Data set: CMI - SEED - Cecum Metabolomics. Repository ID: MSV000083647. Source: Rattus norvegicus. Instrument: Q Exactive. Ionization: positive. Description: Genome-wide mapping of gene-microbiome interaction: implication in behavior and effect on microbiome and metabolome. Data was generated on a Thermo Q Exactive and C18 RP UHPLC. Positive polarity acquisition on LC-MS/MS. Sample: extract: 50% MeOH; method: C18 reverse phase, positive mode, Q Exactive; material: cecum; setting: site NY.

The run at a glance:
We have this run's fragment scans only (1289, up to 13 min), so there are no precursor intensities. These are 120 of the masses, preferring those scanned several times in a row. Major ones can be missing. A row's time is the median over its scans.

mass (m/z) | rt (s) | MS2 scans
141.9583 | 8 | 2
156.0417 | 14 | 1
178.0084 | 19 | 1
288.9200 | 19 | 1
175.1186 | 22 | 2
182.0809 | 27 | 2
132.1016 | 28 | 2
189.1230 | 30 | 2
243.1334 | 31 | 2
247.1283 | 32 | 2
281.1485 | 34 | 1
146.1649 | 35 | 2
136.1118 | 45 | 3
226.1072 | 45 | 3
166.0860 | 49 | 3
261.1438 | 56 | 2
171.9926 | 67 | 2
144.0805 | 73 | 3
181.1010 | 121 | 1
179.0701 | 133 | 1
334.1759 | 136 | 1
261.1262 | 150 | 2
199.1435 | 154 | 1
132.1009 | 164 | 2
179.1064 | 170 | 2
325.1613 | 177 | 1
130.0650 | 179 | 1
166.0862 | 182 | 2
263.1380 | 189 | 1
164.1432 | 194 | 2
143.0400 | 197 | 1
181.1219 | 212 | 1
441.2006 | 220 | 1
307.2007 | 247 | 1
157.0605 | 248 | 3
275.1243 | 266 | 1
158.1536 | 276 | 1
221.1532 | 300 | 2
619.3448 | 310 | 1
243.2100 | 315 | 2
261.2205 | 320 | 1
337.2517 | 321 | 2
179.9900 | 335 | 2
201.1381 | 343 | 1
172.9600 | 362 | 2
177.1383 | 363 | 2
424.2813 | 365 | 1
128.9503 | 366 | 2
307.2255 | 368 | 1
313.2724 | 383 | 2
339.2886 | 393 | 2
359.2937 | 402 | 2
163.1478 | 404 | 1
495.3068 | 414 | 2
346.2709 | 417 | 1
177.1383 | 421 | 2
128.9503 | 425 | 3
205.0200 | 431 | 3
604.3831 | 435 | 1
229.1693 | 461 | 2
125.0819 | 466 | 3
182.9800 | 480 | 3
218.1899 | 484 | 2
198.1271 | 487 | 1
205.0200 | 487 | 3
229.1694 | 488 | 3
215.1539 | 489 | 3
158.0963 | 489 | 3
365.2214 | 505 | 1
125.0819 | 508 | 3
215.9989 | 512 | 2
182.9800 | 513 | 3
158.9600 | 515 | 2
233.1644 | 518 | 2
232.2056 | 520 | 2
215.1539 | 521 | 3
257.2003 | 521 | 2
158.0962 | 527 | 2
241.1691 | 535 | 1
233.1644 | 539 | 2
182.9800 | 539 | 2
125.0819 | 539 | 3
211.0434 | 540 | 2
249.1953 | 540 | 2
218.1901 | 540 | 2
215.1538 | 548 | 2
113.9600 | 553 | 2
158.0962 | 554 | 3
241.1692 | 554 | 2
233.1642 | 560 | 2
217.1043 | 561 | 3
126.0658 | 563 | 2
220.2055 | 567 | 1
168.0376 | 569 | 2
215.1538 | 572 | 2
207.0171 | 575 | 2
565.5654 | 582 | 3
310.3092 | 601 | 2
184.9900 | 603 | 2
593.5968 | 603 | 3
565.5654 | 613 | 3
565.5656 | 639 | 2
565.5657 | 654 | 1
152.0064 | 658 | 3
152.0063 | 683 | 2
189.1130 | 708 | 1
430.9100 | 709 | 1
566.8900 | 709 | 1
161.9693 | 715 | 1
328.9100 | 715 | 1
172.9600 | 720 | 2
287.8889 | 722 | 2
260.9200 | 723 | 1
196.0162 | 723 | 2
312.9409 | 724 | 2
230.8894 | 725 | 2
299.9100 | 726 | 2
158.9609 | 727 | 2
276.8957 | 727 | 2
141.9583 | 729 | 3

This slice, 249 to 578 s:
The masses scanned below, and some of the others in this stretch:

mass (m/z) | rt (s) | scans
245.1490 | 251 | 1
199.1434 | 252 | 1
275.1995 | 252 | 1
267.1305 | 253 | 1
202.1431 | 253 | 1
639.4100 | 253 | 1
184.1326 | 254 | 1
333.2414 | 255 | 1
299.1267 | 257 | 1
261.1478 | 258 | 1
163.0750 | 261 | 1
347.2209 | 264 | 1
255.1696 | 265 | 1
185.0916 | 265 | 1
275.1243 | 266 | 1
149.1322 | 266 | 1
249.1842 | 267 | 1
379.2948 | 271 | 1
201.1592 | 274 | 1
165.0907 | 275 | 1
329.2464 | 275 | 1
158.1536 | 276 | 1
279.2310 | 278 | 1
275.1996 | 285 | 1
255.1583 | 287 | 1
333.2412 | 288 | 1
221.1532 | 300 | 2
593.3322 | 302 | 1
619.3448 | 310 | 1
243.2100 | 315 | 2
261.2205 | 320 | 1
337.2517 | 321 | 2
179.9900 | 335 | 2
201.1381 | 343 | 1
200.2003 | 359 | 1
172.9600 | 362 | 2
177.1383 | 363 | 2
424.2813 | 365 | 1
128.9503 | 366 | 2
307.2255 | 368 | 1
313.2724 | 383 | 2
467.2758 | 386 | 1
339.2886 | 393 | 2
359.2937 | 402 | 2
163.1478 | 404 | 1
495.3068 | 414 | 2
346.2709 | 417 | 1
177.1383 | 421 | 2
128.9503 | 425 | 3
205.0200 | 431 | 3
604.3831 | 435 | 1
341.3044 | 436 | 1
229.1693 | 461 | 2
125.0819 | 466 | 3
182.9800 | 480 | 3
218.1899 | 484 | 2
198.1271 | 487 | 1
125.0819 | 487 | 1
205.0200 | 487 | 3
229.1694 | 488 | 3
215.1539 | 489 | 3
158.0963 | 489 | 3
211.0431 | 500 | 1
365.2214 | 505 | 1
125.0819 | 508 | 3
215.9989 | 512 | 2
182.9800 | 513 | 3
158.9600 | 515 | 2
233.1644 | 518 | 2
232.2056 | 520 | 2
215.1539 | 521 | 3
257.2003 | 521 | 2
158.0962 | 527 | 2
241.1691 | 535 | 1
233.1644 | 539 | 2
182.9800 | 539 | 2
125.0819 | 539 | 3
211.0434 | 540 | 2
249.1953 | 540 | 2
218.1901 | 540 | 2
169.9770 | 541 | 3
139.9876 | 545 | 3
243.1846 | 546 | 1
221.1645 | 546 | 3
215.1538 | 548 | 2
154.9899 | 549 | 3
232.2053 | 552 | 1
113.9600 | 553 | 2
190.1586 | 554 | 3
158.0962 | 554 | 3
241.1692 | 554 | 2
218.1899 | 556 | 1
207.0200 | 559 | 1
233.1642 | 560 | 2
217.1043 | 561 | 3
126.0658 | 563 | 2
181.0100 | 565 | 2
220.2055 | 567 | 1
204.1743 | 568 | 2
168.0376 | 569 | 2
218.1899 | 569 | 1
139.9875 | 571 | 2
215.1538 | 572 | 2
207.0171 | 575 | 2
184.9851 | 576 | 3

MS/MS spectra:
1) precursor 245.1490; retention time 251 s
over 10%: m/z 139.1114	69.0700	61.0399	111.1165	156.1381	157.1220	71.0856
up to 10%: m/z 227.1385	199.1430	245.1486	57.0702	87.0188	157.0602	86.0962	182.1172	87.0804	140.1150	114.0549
Tentatively 2-(carbamoylcarbamoyl)-2-ethyl-3-methylhexanoic acid, CCCC(C)C(CC)(C(=O)O)C(=O)NC(N)=O (C11H20N2O4, [M+H]+). Likely class: Carboxylic acids and derivatives.
Structure candidates for C11H20N2O4 [M+H]+, most likely first: 2-(carbamoylcarbamoyl)-2-ethyl-3-methylhexanoic acid, CCCC(C)C(CC)(C(=O)O)C(=O)NC(N)=O (67%); something else (33%)
Annotated peaks: 57.0702 = C4H9+; 69.0700 = C5H9+; 71.0856 = C5H11+; 86.0962 = C5H12N+; 87.0188 = C2H3N2O2+; 87.0804 = C5H11O+; 111.1165 = C8H15+; 139.1114 = C9H15O+; 156.1381 = C9H18NO+ (loss of C2H3NO3); 157.0602 = C6H9N2O3+ (loss of C5H12O); 157.1220 = C9H17O2+ (loss of C2H4N2O2); 182.1172 = C10H16NO2+ (loss of CH5NO2); 199.1430 = C10H19N2O2+ (loss of CH2O2); 227.1385 = C11H19N2O3+ (loss of H2O); 245.1486 = C11H21N2O4+ (precursor)

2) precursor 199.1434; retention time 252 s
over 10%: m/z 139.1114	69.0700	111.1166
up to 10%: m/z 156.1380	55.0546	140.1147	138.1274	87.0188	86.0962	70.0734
Composition C10H19N2O2+; not identified further.
Annotated peaks: 55.0546 = C4H7+; 69.0700 = C5H9+; 87.0188 = C2H3N2O2+; 111.1166 = C8H15+ (loss of C2H4N2O2); 138.1274 = C9H16N+ (loss of CH3NO2); 139.1114 = C9H15O+ (loss of CH4N2O); 156.1380 = C9H18NO+ (loss of HNCO)

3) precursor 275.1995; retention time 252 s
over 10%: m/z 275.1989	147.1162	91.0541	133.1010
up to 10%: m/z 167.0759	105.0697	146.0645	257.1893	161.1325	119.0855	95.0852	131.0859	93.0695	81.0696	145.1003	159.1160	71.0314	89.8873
Composition C18H27O2+; not identified further. Likely class: Fatty Acyls.
Annotated peaks: 81.0696 = C6H9+; 91.0541 = C7H7+; 93.0695 = C7H9+; 95.0852 = C7H11+; 105.0697 = C8H9+; 119.0855 = C9H11+; 131.0859 = C10H11+; 133.1010 = C10H13+; 145.1003 = C11H13+; 147.1162 = C11H15+; 159.1160 = C12H15+; 161.1325 = C12H17+; 257.1893 = C18H25O+ (loss of H2O); 275.1989 = C18H27O2+ (precursor)

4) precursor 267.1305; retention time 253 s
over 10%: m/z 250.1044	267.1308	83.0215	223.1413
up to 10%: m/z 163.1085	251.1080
Appears at about the same time as scan 1, and the two masses fit one molecule, C11H20N2O4, as [M+H]+ there and [M+Na]+ here. The ion is then C11H20N2NaO4+.
Structure candidates for C11H20N2O4 [M+Na]+, most likely first: 2-(carbamoylcarbamoyl)-2-ethyl-3-methylhexanoic acid, CCCC(C)C(CC)(C(=O)O)C(=O)NC(N)=O (25%); something else (75%)
Annotated peaks: 163.1085 = C9H16NaO+; 223.1413 = C10H20N2NaO2+ (loss of CO2); 250.1044 = C11H17NNaO4+ (loss of NH3); 267.1308 = C11H20N2NaO4+ (precursor)

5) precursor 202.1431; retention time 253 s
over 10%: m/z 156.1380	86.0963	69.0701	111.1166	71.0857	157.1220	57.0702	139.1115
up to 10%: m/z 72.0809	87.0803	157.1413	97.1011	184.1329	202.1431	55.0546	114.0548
C10H20NO3+; most likely C10H19NO3 as [M+H]+. No structure assigned.
Annotated peaks: 57.0702 = C4H9+; 69.0701 = C5H9+; 71.0857 = C5H11+; 72.0809 = C4H10N+; 86.0963 = C5H12N+; 87.0803 = C5H11O+; 97.1011 = C7H13+; 111.1166 = C8H15+ (loss of C2H5NO3); 139.1115 = C9H15O+ (loss of CH5NO2); 156.1380 = C9H18NO+ (loss of CH2O2); 157.1220 = C9H17O2+ (loss of CH3NO); 184.1329 = C10H18NO2+ (loss of H2O); 202.1431 = C10H20NO3+ (precursor)

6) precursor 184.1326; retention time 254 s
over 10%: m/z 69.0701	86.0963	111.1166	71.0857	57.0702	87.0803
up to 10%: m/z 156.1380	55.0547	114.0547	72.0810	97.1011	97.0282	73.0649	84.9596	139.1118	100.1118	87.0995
Appears at about the same time as scan 5, and the two masses fit one molecule, C10H19NO3, as [M+H]+ there and [M+H-H2O]+ here. That would make the ion C10H18NO2+.
Annotated peaks: 55.0547 = C4H7+; 57.0702 = C4H9+; 69.0701 = C5H9+; 71.0857 = C5H11+; 72.0810 = C4H10N+; 86.0963 = C5H12N+ (loss of C5H6O2); 87.0803 = C5H11O+ (loss of C5H7NO); 97.0282 = C5H5O2+ (loss of C5H13N); 97.1011 = C7H13+ (loss of C3H5NO2); 111.1166 = C8H15+ (loss of C2H3NO2); 114.0547 = C5H8NO2+ (loss of C5H10); 156.1380 = C9H18NO+ (loss of CO)

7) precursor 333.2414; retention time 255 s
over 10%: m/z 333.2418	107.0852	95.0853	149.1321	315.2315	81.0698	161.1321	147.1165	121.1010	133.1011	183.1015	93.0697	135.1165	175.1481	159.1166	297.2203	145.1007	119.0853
Composition C21H33O3+; not identified further.
Annotated peaks: 81.0698 = C6H9+; 93.0697 = C7H9+; 95.0853 = C7H11+; 107.0852 = C8H11+; 119.0853 = C9H11+; 121.1010 = C9H13+; 133.1011 = C10H13+; 135.1165 = C10H15+; 145.1007 = C11H13+; 147.1165 = C11H15+; 149.1321 = C11H17+; 159.1166 = C12H15+; 161.1321 = C12H17+; 175.1481 = C13H19+; 183.1015 = C10H15O3+; 297.2203 = C21H29O+ (loss of 2 H2O); 315.2315 = C21H31O2+ (loss of H2O); 333.2418 = C21H33O3+ (precursor)

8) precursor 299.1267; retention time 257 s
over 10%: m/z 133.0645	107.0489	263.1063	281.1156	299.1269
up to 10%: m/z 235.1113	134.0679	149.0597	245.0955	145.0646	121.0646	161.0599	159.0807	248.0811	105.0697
[M+H]+, C18H18O4, O=C1OCC(Cc2cccc(O)c2)C1Cc1cccc(O)c1, Enterolactone [level 2].
Annotated peaks: 105.0697 = C8H9+; 107.0489 = C7H7O+ (piece *Cc1cccc(O)c1); 121.0646 = C8H9O+; 133.0645 = C9H9O+; 145.0646 = C10H9O+; 149.0597 = C9H9O2+; 159.0807 = C11H11O+; 161.0599 = C10H9O2+; 235.1113 = C17H15O+ (loss of CH2O2 + H2O); 245.0955 = C18H13O+ (loss of 3 H2O); 263.1063 = C18H15O2+ (loss of 2 H2O); 281.1156 = C18H17O3+ (loss of H2O); 299.1269 = C18H19O4+ (precursor)

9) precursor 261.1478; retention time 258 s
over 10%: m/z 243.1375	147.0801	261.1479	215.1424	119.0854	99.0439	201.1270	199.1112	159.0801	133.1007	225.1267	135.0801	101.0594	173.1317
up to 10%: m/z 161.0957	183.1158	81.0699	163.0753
Composition C16H21O3+; not identified further.
Annotated peaks: 81.0699 = C6H9+; 99.0439 = C5H7O2+; 101.0594 = C5H9O2+; 119.0854 = C9H11+; 133.1007 = C10H13+; 135.0801 = C9H11O+; 147.0801 = C10H11O+; 159.0801 = C11H11O+; 161.0957 = C11H13O+; 163.0753 = C10H11O2+ (loss of C6H10O); 173.1317 = C13H17+ (loss of C3H4O3); 183.1158 = C14H15+ (loss of C2H6O3); 199.1112 = C14H15O+ (loss of C2H6O2); 201.1270 = C14H17O+ (loss of C2H4O2); 215.1424 = C15H19O+ (loss of CH2O2); 225.1267 = C16H17O+ (loss of 2 H2O); 243.1375 = C16H19O2+ (loss of H2O); 261.1479 = C16H21O3+ (precursor)

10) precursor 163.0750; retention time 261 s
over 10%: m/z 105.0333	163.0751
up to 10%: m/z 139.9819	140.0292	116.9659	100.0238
Composition C10H11O2+; not identified further.
Structure candidates, most likely first: 3-hydroxypropyl benzoate, O=C(OCCCO)c1ccccc1 as [M+H-H2O]+ (4%); Benzoylacetone, CC(=O)CC(=O)c1ccccc1 as [M+H]+ (4%); Allyl benzoate, C=CCOC(=O)c1ccccc1 as [M+H]+ (4%); something else (88%)
Annotated peaks: 105.0333 = C7H5O+ (loss of C3H6O); 163.0751 = C10H11O2+ (precursor)

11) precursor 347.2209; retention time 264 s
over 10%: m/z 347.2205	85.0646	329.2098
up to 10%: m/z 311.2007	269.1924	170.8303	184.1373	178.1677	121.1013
C21H31O4+; most likely C21H30O4 as [M+H]+. No structure assigned.
Structure candidates for C21H30O4 [M+H]+, most likely first: CC(=O)C1CCC2C3=CC(=O)C4CC(O)C(O)CC4(C)C3CCC12C (5%); CC(=O)C1CCC2C3C(=O)C=C4CC(O)CCC4(C)C3C(O)CC12C (5%); 6beta,11alpha-Dihydroxyprogesterone, CC(=O)C1CCC2C3CC(O)C4=CC(=O)CCC4(C)C3C(O)CC12C (5%); CC(=O)C1CCC2C3CC(O)C4=CC(=O)CCC4(C)C3(O)CCC12C (5%); CC(=O)C1CCC2C3CC(O)C4=CC(=O)CC(O)C4(C)C3CCC12C (3%); something else (77%)
Annotated peaks: 85.0646 = C5H9O+; 121.1013 = C9H13+; 311.2007 = C21H27O2+ (loss of 2 H2O); 329.2098 = C21H29O3+ (loss of H2O); 347.2205 = C21H31O4+ (precursor)

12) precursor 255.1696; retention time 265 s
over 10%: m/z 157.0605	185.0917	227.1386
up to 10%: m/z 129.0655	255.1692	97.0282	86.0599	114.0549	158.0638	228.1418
C13H23N2O3+; most likely C13H22N2O3 as [M+H]+. No structure assigned. Likely class: Diazines.
Structure candidates for C13H22N2O3 [M+H]+, most likely first: 1,5-diethyl-5-pentan-2-yl-1,3-diazinane-2,4,6-trione, CCCC(C)C1(CC)C(=O)NC(=O)N(CC)C1=O (13%); 5,5-diethyl-1-pentan-3-yl-1,3-diazinane-2,4,6-trione, CCC(CC)N1C(=O)NC(=O)C(CC)(CC)C1=O (4%); something else (83%)
Annotated peaks: 97.0282 = C5H5O2+; 129.0655 = C5H9N2O2+; 157.0605 = C6H9N2O3+ (loss of C7H14); 185.0917 = C8H13N2O3+ (loss of C5H10); 227.1386 = C11H19N2O3+ (loss of C2H4); 255.1692 = C13H23N2O3+ (precursor)

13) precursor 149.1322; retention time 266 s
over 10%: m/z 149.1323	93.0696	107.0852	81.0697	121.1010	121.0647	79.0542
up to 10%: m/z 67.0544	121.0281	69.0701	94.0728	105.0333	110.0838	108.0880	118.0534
Composition C11H17+; not identified further.
Annotated peaks: 67.0544 = C5H7+ (loss of C6H10); 69.0701 = C5H9+ (loss of C6H8); 79.0542 = C6H7+ (loss of C5H10); 81.0697 = C6H9+ (loss of C5H8); 93.0696 = C7H9+ (loss of C4H8); 107.0852 = C8H11+ (loss of C3H6); 121.1010 = C9H13+ (loss of C2H4); 149.1323 = C11H17+ (precursor)

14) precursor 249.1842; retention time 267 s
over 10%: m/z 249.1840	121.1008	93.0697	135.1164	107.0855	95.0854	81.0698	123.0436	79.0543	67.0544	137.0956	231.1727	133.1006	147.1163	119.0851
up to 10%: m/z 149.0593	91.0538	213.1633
Composition C16H25O2+; not identified further.
Annotated peaks: 67.0544 = C5H7+; 79.0543 = C6H7+; 81.0698 = C6H9+; 91.0538 = C7H7+; 93.0697 = C7H9+; 95.0854 = C7H11+; 107.0855 = C8H11+; 119.0851 = C9H11+; 121.1008 = C9H13+; 123.0436 = C7H7O2+; 133.1006 = C10H13+; 135.1164 = C10H15+; 137.0956 = C9H13O+; 147.1163 = C11H15+; 149.0593 = C9H9O2+; 213.1633 = C16H21+ (loss of 2 H2O); 249.1840 = C16H25O2+ (precursor)

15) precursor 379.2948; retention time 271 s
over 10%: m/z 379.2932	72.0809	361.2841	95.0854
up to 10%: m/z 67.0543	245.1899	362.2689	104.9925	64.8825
Composition C22H39N2O3+; not identified further.
Annotated peaks: 67.0543 = C5H7+; 72.0809 = C4H10N+; 95.0854 = C7H11+; 245.1899 = C17H25O+; 361.2841 = C22H37N2O2+ (loss of H2O); 362.2689 = C22H36NO3+ (loss of NH3); 379.2932 = C22H39N2O3+ (precursor)

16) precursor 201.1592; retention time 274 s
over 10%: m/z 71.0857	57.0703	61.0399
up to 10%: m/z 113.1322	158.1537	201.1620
C10H21N2O2+; most likely C10H20N2O2 as [M+H]+. No structure assigned.
Annotated peaks: 57.0703 = C4H9+; 71.0857 = C5H11+; 113.1322 = C8H17+ (loss of C2H4N2O2); 158.1537 = C9H20NO+ (loss of HNCO)

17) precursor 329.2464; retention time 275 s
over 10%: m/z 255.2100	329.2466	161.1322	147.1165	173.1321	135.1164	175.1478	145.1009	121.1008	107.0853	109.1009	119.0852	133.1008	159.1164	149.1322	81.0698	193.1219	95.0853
Composition C22H33O2+; not identified further. Likely class: Steroids and steroid derivatives.
Annotated peaks: 81.0698 = C6H9+; 95.0853 = C7H11+; 107.0853 = C8H11+; 109.1009 = C8H13+; 119.0852 = C9H11+; 121.1008 = C9H13+; 133.1008 = C10H13+; 135.1164 = C10H15+; 145.1009 = C11H13+; 147.1165 = C11H15+; 149.1322 = C11H17+; 159.1164 = C12H15+; 161.1322 = C12H17+; 173.1321 = C13H17+; 175.1478 = C13H19+; 193.1219 = C12H17O2+; 255.2100 = C19H27+ (loss of C3H6O2); 329.2466 = C22H33O2+ (precursor)

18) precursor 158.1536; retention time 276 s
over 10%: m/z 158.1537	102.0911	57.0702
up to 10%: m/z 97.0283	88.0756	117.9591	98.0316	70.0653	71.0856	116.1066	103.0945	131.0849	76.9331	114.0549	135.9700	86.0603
C9H20NO+; most likely C9H19NO as [M+H]+. No structure assigned.
Annotated peaks: 57.0702 = C4H9+; 70.0653 = C4H8N+ (loss of C5H12O); 71.0856 = C5H11+ (loss of C4H9NO); 88.0756 = C4H10NO+ (loss of C5H10); 102.0911 = C5H12NO+ (loss of C4H8); 158.1537 = C9H20NO+ (precursor)

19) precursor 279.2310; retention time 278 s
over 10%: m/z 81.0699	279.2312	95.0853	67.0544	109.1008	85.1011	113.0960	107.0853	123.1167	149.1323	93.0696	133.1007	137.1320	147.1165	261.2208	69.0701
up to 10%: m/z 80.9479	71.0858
Composition C18H31O2+; not identified further. Likely class: Fatty Acyls.
Annotated peaks: 67.0544 = C5H7+; 69.0701 = C5H9+; 71.0858 = C5H11+; 81.0699 = C6H9+; 85.1011 = C6H13+; 93.0696 = C7H9+; 95.0853 = C7H11+; 107.0853 = C8H11+; 109.1008 = C8H13+; 113.0960 = C7H13O+; 123.1167 = C9H15+; 133.1007 = C10H13+; 137.1320 = C10H17+; 147.1165 = C11H15+; 149.1323 = C11H17+; 261.2208 = C18H29O+ (loss of H2O); 279.2312 = C18H31O2+ (precursor)

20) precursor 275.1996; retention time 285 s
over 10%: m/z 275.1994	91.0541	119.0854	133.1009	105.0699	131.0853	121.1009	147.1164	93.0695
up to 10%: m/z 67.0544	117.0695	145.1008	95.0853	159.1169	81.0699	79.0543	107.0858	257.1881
Composition C18H27O2+; not identified further.
Annotated peaks: 67.0544 = C5H7+; 79.0543 = C6H7+; 81.0699 = C6H9+; 91.0541 = C7H7+; 93.0695 = C7H9+; 95.0853 = C7H11+; 105.0699 = C8H9+; 107.0858 = C8H11+; 117.0695 = C9H9+; 119.0854 = C9H11+; 121.1009 = C9H13+; 131.0853 = C10H11+; 133.1009 = C10H13+; 145.1008 = C11H13+; 147.1164 = C11H15+; 159.1169 = C12H15+; 275.1994 = C18H27O2+ (precursor)

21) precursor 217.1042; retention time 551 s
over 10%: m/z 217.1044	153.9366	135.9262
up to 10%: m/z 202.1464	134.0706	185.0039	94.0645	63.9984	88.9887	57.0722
Likely inorganic or metal-containing ion.

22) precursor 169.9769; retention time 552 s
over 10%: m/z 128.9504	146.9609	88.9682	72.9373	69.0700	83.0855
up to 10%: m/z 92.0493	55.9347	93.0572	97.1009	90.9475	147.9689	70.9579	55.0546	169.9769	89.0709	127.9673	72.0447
Likely inorganic or metal-containing ion.

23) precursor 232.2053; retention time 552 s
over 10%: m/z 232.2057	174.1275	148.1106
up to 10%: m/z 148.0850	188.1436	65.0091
Composition C16H26N+; not identified further. This scan alone may not settle the call.
Annotated peaks: 174.1275 = C12H16N+ (loss of C4H10); 188.1436 = C13H18N+ (loss of C3H8); 232.2057 = C16H26N+ (precursor)

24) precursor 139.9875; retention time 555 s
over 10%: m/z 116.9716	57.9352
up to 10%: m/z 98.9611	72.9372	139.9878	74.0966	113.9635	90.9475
Likely inorganic or metal-containing ion. This scan alone may not settle the call.

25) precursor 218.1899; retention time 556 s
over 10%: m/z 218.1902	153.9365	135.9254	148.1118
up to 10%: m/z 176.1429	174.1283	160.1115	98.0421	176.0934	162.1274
Composition C15H24N+; not identified further. This scan alone may not settle the call.

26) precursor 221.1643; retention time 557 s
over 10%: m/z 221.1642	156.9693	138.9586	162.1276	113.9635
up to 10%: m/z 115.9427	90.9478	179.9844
Likely inorganic or metal-containing ion.

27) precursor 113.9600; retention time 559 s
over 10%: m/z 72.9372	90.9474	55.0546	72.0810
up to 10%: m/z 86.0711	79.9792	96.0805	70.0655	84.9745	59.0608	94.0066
Likely inorganic or metal-containing ion.

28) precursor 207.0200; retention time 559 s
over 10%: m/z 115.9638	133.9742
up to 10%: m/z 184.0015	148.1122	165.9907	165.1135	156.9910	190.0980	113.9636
Likely inorganic or metal-containing ion. This scan alone may not settle the call.

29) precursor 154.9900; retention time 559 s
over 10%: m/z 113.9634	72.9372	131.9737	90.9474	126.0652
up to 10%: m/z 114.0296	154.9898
Likely inorganic or metal-containing ion.

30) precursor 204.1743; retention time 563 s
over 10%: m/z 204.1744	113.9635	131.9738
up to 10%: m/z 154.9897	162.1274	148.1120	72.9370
Tentative composition C14H22N+. This scan alone may not settle the call.

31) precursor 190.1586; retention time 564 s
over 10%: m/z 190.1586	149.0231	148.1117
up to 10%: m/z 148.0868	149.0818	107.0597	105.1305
Composition C13H20N+; not identified further.

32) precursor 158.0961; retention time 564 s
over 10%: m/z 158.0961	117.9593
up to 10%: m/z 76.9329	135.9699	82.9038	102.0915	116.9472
Likely inorganic or metal-containing ion. This scan alone may not settle the call.

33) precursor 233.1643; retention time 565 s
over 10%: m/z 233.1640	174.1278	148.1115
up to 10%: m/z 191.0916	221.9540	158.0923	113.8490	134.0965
C14H21N2O+; most likely C14H20N2O as [M+H]+. No structure assigned.
Structure candidates for C14H20N2O [M+H]+, most likely first: 1-methyl-5-(6-propan-2-yl-3-pyridinyl)piperidin-2-one, CC(C)c1ccc(C2CCC(=O)N(C)C2)cn1 (22%); N-[(4-phenylpiperidin-4-yl)methyl]acetamide, CC(=O)NCC1(c2ccccc2)CCNCC1 (3%); something else (75%)
Annotated peaks: 134.0965 = C9H12N+ (loss of C5H9NO); 148.1115 = C10H14N+ (loss of C4H7NO); 174.1278 = C12H16N+ (loss of C2H5NO); 233.1640 = C14H21N2O+ (precursor)

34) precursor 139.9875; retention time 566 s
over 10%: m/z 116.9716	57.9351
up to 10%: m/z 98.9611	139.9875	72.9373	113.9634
Likely nickel adduct ion: NiC4H6N2+.

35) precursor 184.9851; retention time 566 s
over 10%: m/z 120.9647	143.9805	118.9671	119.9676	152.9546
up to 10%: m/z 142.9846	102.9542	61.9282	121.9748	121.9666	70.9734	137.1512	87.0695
Likely inorganic or metal-containing ion.

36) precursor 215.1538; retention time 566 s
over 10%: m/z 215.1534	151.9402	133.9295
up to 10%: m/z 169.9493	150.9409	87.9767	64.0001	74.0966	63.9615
Composition C14H19N2+; not identified further. This ion alone may not settle the call.

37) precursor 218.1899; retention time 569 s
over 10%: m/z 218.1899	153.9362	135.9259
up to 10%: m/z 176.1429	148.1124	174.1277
Tentative composition C15H24N+.

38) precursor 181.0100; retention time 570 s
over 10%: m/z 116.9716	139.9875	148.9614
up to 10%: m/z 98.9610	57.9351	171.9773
Likely inorganic or metal-containing ion.

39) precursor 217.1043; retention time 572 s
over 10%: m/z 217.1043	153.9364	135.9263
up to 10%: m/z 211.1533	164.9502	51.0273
Likely inorganic or metal-containing ion. This scan alone may not settle the call.

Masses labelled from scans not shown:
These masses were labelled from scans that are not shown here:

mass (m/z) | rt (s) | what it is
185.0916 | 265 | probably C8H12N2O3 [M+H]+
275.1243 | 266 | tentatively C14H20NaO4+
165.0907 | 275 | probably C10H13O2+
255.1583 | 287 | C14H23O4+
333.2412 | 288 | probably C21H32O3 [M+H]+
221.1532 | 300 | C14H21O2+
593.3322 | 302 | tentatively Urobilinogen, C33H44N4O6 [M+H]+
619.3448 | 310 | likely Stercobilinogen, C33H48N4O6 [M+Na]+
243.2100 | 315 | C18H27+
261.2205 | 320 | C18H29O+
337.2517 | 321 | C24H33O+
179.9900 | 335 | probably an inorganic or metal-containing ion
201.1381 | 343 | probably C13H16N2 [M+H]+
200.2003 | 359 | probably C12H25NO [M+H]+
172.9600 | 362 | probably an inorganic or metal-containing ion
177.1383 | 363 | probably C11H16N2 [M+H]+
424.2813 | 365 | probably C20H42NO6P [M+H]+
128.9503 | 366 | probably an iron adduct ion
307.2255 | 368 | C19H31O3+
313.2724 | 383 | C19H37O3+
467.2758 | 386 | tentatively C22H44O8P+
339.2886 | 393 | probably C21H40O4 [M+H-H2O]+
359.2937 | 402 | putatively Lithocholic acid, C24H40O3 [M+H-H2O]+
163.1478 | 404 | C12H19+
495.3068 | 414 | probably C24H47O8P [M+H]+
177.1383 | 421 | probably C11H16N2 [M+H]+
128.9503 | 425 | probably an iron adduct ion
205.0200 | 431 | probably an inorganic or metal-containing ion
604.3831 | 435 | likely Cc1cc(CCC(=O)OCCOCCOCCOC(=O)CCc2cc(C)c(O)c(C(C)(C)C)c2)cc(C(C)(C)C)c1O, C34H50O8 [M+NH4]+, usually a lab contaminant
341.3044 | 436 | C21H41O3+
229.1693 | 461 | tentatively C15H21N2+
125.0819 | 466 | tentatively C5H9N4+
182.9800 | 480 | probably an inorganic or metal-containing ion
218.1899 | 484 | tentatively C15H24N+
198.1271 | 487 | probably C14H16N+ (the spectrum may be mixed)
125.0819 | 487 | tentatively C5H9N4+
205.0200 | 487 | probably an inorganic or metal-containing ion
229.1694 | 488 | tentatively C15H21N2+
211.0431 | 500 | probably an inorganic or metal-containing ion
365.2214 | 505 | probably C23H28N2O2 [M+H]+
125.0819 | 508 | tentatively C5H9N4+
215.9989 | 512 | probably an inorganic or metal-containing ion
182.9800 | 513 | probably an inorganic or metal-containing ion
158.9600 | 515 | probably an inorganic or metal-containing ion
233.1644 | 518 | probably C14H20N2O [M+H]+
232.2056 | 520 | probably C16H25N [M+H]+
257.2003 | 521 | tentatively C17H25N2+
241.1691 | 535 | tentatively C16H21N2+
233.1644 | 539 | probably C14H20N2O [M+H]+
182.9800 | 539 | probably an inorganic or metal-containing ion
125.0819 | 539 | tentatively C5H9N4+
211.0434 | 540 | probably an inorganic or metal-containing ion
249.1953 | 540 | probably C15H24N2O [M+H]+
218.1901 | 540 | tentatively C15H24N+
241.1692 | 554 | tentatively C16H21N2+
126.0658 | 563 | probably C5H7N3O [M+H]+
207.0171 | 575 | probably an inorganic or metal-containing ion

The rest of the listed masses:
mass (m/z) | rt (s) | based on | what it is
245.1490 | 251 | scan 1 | tentatively 2-(carbamoylcarbamoyl)-2-ethyl-3-methylhexanoic acid, C11H20N2O4 [M+H]+
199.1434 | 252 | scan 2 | C10H19N2O2+
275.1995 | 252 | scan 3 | C18H27O2+
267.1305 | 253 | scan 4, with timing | probably [M+Na]+ of the molecule that gives 245.1490 (C11H20N2O4)
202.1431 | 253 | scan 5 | probably C10H19NO3 [M+H]+
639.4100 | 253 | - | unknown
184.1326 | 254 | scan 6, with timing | probably [M+H-H2O]+ of the molecule that gives 202.1431 (C10H19NO3)
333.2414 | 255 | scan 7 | C21H33O3+
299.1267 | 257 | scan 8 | putatively Enterolactone, C18H18O4 [M+H]+
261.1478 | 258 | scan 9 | C16H21O3+
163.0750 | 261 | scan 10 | C10H11O2+
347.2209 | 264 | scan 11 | probably C21H30O4 [M+H]+
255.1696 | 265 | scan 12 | probably C13H22N2O3 [M+H]+
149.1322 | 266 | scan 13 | C11H17+
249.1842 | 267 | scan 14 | C16H25O2+
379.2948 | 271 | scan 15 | C22H39N2O3+
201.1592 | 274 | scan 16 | probably C10H20N2O2 [M+H]+
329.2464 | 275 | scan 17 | C22H33O2+
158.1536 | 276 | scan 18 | probably C9H19NO [M+H]+
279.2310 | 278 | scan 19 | C18H31O2+
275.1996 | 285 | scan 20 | C18H27O2+
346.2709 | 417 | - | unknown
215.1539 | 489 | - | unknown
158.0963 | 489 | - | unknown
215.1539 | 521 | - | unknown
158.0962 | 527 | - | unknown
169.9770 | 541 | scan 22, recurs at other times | probably an inorganic or metal-containing ion (perhaps background, or a peak's tail)
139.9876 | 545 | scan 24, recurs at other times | probably an inorganic or metal-containing ion (perhaps background, or a peak's tail)
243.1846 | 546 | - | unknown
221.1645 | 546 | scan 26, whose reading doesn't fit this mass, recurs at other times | unknown (perhaps background, or a peak's tail)
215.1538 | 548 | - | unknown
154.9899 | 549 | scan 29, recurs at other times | probably an inorganic or metal-containing ion (perhaps background, or a peak's tail)
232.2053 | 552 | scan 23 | probably C16H26N+
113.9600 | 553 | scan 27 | probably an inorganic or metal-containing ion
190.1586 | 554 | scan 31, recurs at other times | probably C13H20N+ (perhaps background, or a peak's tail)
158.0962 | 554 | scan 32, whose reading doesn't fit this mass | unknown
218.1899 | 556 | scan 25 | probably C15H24N+
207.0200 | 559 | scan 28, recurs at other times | probably an inorganic or metal-containing ion (perhaps background, or a peak's tail)
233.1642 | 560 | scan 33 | probably C14H20N2O [M+H]+
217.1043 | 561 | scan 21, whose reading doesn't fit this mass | unknown
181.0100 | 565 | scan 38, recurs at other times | probably an inorganic or metal-containing ion (perhaps background, or a peak's tail)
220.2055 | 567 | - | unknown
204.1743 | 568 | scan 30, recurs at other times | tentatively C14H22N+ (perhaps background, or a peak's tail)
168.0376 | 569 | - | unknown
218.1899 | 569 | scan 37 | tentatively C15H24N+
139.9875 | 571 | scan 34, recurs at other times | probably a nickel adduct ion (perhaps background, or a peak's tail)
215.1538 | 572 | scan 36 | probably C14H19N2+
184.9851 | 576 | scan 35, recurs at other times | probably an inorganic or metal-containing ion (perhaps background, or a peak's tail)

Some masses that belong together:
- At 251 s, 2 masses probably come from one molecule, tentatively 2-(carbamoylcarbamoyl)-2-ethyl-3-methylhexanoic acid (C11H20N2O4): 245.1490 [M+H]+ and 267.1305 [M+Na]+.
- At 253 s, 2 masses probably come from one molecule, C10H19NO3: 202.1431 [M+H]+ and 184.1326 [M+H-H2O]+.